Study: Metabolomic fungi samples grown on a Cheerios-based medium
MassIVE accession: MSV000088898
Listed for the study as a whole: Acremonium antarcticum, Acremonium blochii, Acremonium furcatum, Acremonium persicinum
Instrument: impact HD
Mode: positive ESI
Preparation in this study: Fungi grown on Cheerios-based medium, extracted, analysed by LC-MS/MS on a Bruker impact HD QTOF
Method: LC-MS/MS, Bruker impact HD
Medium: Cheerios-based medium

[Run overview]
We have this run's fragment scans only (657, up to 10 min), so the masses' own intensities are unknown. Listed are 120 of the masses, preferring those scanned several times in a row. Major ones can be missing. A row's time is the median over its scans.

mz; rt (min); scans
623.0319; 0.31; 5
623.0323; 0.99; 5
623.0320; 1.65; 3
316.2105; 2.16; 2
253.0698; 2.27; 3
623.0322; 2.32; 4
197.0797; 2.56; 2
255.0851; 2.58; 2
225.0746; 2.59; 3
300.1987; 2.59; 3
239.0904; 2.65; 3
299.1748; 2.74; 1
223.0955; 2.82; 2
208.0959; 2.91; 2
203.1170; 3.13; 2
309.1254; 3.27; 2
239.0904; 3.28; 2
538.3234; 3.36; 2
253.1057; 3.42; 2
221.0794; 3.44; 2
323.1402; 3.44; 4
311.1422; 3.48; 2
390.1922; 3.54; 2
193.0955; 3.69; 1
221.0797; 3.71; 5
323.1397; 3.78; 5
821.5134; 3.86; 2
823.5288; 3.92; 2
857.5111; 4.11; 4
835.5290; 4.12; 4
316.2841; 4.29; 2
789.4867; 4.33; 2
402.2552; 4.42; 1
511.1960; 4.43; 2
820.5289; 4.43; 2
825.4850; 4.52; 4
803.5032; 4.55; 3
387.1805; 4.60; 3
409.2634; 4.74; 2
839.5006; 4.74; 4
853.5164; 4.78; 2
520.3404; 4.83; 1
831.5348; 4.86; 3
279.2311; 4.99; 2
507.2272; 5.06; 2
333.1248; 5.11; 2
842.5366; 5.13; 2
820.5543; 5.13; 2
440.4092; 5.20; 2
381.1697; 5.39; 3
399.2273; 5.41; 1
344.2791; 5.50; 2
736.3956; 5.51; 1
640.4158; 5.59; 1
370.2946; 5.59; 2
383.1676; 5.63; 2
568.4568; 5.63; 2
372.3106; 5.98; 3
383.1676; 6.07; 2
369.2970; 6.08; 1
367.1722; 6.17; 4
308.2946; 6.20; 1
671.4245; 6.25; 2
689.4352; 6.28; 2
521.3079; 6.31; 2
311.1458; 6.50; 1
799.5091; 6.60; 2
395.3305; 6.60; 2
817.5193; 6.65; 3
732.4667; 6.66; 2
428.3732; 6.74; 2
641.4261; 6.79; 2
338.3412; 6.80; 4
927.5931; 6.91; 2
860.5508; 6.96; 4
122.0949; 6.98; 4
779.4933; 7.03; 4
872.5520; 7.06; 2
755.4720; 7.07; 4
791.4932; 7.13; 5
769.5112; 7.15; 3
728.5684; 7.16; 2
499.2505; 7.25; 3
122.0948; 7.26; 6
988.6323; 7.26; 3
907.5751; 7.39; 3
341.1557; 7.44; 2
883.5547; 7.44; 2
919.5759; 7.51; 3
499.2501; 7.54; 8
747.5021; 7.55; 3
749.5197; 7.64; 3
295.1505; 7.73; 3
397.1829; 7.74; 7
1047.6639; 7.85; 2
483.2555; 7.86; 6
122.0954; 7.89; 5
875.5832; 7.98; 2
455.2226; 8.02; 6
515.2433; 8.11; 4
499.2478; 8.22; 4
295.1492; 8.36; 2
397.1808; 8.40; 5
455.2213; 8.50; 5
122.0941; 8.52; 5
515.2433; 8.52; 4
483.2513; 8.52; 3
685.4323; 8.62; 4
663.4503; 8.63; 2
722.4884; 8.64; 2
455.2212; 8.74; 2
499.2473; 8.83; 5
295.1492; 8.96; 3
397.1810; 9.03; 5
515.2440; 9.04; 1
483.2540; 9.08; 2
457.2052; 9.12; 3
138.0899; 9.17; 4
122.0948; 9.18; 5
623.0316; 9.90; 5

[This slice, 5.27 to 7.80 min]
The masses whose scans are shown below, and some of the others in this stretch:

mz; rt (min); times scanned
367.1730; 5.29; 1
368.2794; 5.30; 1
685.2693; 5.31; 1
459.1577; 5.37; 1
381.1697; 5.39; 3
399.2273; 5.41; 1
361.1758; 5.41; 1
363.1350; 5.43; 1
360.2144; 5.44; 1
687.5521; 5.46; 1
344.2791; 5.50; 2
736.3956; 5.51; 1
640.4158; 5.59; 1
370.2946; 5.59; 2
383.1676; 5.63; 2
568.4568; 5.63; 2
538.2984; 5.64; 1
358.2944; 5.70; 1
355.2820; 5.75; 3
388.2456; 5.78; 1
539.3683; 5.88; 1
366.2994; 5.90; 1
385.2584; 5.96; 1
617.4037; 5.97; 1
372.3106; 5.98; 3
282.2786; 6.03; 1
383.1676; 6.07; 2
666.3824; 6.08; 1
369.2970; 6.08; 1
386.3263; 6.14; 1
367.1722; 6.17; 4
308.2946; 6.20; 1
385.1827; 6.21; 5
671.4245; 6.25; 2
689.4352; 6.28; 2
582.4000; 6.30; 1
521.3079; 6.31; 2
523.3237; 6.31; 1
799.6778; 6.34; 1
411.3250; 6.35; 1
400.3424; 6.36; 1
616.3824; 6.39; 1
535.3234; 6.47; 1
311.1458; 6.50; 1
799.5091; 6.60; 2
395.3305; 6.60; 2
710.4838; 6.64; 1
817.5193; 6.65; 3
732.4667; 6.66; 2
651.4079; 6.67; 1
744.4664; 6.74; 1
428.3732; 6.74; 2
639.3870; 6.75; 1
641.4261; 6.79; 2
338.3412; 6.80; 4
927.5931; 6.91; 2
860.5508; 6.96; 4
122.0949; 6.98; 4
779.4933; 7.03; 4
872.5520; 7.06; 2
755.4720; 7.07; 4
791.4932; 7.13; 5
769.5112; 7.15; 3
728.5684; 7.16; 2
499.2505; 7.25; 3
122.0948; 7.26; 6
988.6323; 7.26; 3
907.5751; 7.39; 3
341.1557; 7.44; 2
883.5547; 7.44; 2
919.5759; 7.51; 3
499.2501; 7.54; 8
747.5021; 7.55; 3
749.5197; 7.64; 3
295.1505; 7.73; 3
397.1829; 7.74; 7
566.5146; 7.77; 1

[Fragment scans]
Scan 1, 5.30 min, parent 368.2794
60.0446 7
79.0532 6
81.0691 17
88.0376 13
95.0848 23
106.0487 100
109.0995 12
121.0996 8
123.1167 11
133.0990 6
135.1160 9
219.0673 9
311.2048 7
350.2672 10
The ion is C21H38NO4+. (p = 1.00) Class: Carboxylic acids and derivatives.

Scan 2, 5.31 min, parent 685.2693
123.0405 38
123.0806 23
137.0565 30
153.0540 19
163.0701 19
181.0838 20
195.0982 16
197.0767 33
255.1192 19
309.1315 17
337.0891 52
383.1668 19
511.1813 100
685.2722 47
Formula C36H39F3N2O8 ([M+H]+), rings plus double bonds: 17. No structure assigned.

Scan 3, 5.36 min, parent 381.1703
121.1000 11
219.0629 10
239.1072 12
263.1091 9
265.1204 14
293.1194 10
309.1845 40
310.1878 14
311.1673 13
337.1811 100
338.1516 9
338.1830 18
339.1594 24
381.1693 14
The ion is C23H25O5+. This scan alone may not settle the call.

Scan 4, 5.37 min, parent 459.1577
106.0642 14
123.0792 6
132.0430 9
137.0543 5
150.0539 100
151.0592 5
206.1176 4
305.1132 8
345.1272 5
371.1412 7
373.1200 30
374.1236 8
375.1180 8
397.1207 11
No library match. Candidate ion formulas, none certain: C23H27N2O6S+, score 0.15. By mass alone: 106.0642 C7H8N+.

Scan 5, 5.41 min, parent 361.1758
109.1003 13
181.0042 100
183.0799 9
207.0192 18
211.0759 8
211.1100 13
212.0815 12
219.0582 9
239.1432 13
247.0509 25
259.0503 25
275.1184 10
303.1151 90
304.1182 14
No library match. No formula scored well. By mass alone: 109.1003 C8H13+.

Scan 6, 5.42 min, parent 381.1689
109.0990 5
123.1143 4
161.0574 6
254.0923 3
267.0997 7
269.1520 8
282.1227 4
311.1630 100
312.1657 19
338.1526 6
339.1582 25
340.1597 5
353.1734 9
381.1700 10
Likely formula C23H24O5 ([M+H]+, ion C23H25O5+). (p = 0.92).
Possible structures for C23H24O5 [M+H]+ (probability): rotiorin, CCC(C)C=C(C)C=CC1=CC2=CC3=C(C(C)=O)C(=O)OC3(C)C(=O)C2=CO1: 35% | CCC(C)C=C(C)C=CC1=CC2=CC(=O)C3(C)OC(=O)C(C(C)=O)=C3C2=CO1: 20% | none of these: 45%

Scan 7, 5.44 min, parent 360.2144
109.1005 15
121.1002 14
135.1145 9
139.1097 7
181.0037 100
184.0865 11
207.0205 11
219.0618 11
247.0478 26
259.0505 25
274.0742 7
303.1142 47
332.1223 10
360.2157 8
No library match. No formula scored well. By mass alone: 121.1002 C9H13+, 109.1005 C8H13+.

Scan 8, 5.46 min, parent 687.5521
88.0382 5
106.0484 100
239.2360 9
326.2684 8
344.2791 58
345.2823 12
Tentatively Ser-C16:0, CCCCCCCCCCCCCCCC(=O)NC(CO)C(=O)O or a related isomer (C19H37NO4, [2M+H]+). Another ion of the same compound would help confirm this. (p = 0.56)

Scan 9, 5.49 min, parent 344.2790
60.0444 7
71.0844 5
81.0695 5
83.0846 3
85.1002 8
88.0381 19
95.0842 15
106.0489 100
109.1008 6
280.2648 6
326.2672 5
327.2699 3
Comes out with scan 8, and together they fit one molecule, C19H37NO4, as [2M+H]+ there and [M+H]+ here. Ser-C16:0, C19H37NO4, [M+H]+, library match (level 2). SMILES C(CCCCCCCCC)CCCCCC(=O)NC(CO)C(=O)O The spectrum does not place double bonds or branches.

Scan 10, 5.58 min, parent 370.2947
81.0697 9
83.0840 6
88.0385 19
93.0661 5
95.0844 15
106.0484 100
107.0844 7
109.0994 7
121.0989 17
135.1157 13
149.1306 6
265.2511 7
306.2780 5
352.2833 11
The ion is C21H40NO4+. (p = 1.00) Class: Carboxylic acids and derivatives.

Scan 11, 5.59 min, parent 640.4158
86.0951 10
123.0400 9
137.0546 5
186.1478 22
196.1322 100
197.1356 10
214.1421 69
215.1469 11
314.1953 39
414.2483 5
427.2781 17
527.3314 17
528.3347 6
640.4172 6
Level 3: C33H57N3O9 | [M+H]+ | Enniatin B or isomer | O=C1C(C(C)C)OC(=O)C(C(C)C)N(C)C(=O)C(C(C)C)OC(=O)C(C(C)C)N(C)C(=O)C(C(C)C)OC(=O)C(C(C)C)N1C

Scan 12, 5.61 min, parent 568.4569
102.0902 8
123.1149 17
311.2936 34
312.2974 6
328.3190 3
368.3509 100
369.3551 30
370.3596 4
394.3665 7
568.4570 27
Likely formula C33H61NO6 ([M+H]+, ion C33H62NO6+). (p = 0.88).
Possible structures for C33H61NO6 [M+H]+ (probability): CCCCCCCCCCCCCCCCCC(=O)OCCN1C(C)(C)CC(OC(=O)CCC(=O)O)CC1(C)C (in silico): 22% | none of these: 78%

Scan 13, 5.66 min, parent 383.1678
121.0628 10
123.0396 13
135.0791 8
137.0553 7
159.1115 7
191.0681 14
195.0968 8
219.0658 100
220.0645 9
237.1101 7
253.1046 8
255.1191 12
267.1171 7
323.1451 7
Tentative composition C19H27O8+. This scan alone may not settle the call.

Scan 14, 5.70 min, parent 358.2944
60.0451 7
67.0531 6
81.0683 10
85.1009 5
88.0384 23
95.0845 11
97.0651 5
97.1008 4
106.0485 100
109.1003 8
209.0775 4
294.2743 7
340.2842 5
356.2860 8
The ion is C20H40NO4+. (p = 1.00) Class: Carboxylic acids and derivatives.

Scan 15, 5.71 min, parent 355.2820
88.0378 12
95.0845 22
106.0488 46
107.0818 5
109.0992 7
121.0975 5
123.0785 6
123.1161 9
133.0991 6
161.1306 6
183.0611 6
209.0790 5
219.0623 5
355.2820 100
The ion is C21H39O4+. This scan alone may not settle the call.

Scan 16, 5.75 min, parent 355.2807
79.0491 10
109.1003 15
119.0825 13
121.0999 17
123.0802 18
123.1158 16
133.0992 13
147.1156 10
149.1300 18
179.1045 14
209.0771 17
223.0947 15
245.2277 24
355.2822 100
The ion is C21H39O4+. This scan alone may not settle the call.

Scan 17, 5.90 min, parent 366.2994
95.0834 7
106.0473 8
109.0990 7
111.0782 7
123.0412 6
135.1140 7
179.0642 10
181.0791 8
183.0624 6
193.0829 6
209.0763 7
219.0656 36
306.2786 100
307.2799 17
The ion is C22H40NO3+. (p = 0.92)

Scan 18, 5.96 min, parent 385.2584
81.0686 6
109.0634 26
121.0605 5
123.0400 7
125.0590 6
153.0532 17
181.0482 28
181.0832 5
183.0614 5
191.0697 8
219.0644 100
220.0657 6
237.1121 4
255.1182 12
The ion is C21H37O6+. This scan alone may not settle the call. Much of the strong signal is not assigned to this ion.

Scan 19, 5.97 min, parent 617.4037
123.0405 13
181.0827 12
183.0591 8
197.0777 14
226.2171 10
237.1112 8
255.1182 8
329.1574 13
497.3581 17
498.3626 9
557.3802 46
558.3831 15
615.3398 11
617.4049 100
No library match. No formula scored well. Precursor loses C2H4O2 to 557.3802.

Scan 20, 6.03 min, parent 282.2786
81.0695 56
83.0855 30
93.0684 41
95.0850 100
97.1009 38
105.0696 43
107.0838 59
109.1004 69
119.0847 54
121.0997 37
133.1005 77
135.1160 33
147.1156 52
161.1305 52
The ion is C18H36NO+. (p = 0.95)

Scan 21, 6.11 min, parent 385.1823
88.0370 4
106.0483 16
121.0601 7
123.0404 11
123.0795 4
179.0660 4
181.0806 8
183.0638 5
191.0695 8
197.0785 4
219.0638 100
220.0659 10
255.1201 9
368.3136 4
Tentative composition C19H29O8+. This scan alone may not settle the call. Much of the strong signal is not assigned to this ion.

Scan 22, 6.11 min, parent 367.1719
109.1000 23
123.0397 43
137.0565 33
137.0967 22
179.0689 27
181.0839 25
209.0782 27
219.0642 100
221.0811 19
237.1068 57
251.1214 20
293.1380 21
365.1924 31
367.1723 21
Tentative composition C19H23N6S+. This scan alone may not settle the call.

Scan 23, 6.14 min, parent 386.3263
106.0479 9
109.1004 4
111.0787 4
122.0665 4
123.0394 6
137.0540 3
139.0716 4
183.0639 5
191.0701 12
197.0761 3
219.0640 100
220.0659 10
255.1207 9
The ion is C22H44NO4+. This scan alone may not settle the call. Much of the strong signal is not assigned to this ion.

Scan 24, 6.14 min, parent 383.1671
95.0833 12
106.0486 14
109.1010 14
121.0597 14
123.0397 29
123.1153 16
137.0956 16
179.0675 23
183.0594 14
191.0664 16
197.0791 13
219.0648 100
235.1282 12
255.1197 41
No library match. No formula scored well. By mass alone: 109.1010 C8H13+, 106.0486 C3H8NO3+.

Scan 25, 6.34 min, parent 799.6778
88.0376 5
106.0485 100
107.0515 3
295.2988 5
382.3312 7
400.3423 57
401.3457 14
Likely formula C23H45NO4 ([2M+H]+, ion C46H91N2O8+). Another ion of the same compound would help confirm this. (p = 0.76)

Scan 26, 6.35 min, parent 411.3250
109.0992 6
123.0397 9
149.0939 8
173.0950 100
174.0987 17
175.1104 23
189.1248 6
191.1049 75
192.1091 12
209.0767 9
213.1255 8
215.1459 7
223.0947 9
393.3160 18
The ion is C28H43O2+. (p = 1.00) Class: Steroids and steroid derivatives.

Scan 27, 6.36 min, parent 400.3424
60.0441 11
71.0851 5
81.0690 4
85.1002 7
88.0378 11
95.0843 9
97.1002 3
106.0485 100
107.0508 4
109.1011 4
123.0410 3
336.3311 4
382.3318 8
Appears at about the same time as scan 25, and the two masses fit one molecule, C23H45NO4, as [2M+H]+ there and [M+H]+ here. Level 2: C23H45NO4 | [M+H]+ | CCCCCCCCCCCCCCCCCCCC(=O)NC(CO)C(=O)O Branching and double-bond position are not determined by this spectrum.

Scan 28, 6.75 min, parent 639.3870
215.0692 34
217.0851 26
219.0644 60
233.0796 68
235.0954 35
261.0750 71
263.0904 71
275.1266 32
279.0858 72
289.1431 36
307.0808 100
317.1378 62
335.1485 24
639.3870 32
Tentative composition C36H56NaO8+. (p = 0.82)

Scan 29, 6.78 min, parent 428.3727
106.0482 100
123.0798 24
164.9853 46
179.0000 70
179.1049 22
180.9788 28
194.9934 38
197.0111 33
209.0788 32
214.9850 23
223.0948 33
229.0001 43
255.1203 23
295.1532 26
Tentative composition C25H50NO4+. Much of the strong signal is not assigned to this ion.

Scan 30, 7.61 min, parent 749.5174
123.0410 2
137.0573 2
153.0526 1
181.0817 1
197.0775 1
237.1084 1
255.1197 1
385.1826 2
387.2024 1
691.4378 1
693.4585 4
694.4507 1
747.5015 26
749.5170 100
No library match. Candidate ion formulas, none certain: C41H74NaO10+, score 0.11.

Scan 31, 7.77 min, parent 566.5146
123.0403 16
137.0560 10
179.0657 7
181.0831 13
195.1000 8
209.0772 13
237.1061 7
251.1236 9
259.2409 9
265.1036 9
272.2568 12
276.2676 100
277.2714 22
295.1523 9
Tentative composition C35H68NO4+. (p = 0.55)

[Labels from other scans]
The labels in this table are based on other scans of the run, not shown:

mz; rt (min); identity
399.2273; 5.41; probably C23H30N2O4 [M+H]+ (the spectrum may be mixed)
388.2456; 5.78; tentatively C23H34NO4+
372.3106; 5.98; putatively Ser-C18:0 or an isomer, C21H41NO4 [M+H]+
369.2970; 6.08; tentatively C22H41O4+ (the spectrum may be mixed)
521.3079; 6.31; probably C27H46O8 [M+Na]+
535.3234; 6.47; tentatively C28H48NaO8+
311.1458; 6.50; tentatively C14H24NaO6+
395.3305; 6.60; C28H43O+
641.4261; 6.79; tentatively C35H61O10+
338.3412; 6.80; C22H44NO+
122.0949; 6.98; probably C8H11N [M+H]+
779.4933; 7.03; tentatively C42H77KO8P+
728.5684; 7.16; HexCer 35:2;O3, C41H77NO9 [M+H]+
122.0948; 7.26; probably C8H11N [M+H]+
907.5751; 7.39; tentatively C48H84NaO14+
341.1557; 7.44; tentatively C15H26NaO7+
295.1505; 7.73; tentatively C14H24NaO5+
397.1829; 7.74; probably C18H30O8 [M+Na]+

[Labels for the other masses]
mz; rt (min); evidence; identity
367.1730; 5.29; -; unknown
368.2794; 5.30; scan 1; C21H38NO4+
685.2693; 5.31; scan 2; probably C36H39F3N2O8 [M+H]+
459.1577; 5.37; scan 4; unknown
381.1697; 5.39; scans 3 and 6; probably C23H24O5 [M+H]+
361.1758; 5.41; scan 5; unknown
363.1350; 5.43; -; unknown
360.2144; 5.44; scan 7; unknown
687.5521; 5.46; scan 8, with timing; probably [2M+H]+ of the molecule that gives 344.2791 (putatively Ser-C16:0 or an isomer)
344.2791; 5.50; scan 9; putatively Ser-C16:0 or an isomer, C19H37NO4 [M+H]+
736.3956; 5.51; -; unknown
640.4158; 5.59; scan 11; tentatively Enniatin B or an isomer, C33H57N3O9 [M+H]+
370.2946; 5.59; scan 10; C21H40NO4+
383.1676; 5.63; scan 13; tentatively C19H27O8+
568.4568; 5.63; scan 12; probably C33H61NO6 [M+H]+
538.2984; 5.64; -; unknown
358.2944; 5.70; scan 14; C20H40NO4+
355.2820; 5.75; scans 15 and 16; probably C21H39O4+
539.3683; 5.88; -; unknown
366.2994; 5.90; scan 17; C22H40NO3+
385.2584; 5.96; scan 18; probably C21H37O6+ (the spectrum may be mixed)
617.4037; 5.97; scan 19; unknown
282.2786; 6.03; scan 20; C18H36NO+
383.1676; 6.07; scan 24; unknown
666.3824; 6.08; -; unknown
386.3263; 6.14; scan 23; probably C22H44NO4+ (the spectrum may be mixed)
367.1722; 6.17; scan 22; tentatively C19H23N6S+
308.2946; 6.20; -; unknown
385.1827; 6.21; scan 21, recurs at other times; tentatively C19H29O8+ (the spectrum may be mixed) (perhaps background, or a peak's tail)
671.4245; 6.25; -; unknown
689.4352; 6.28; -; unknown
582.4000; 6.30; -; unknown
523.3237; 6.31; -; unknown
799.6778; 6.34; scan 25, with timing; probably [2M+H]+ of the molecule that gives 400.3424 (putatively CCCCCCCCCCCCCCCCCCCC(=O)NC(CO)C(=O)O or an isomer)
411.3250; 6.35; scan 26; C28H43O2+
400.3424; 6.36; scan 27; putatively CCCCCCCCCCCCCCCCCCCC(=O)NC(CO)C(=O)O or an isomer, C23H45NO4 [M+H]+
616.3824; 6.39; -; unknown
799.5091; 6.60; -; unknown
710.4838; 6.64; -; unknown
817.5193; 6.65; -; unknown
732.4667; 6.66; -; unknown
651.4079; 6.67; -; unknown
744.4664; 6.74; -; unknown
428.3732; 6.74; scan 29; tentatively C25H50NO4+ (the spectrum may be mixed)
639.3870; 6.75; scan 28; tentatively C36H56NaO8+
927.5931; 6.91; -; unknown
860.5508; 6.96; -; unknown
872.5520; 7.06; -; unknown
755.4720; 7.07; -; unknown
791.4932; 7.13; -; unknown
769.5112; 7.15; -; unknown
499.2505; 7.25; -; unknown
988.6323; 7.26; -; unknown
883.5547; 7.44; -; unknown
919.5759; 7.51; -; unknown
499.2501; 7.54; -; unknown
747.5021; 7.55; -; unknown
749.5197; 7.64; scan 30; unknown
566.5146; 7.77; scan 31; tentatively C35H68NO4+

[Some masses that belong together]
- At 5.50 min, 2 masses probably come from one molecule, putatively Ser-C16:0 or an isomer (C19H37NO4): 344.2791 [M+H]+ and 687.5521 [2M+H]+.
- At 6.36 min, 2 masses probably come from one molecule, putatively CCCCCCCCCCCCCCCCCCCC(=O)NC(CO)C(=O)O or an isomer (C23H45NO4): 400.3424 [M+H]+ and 799.6778 [2M+H]+.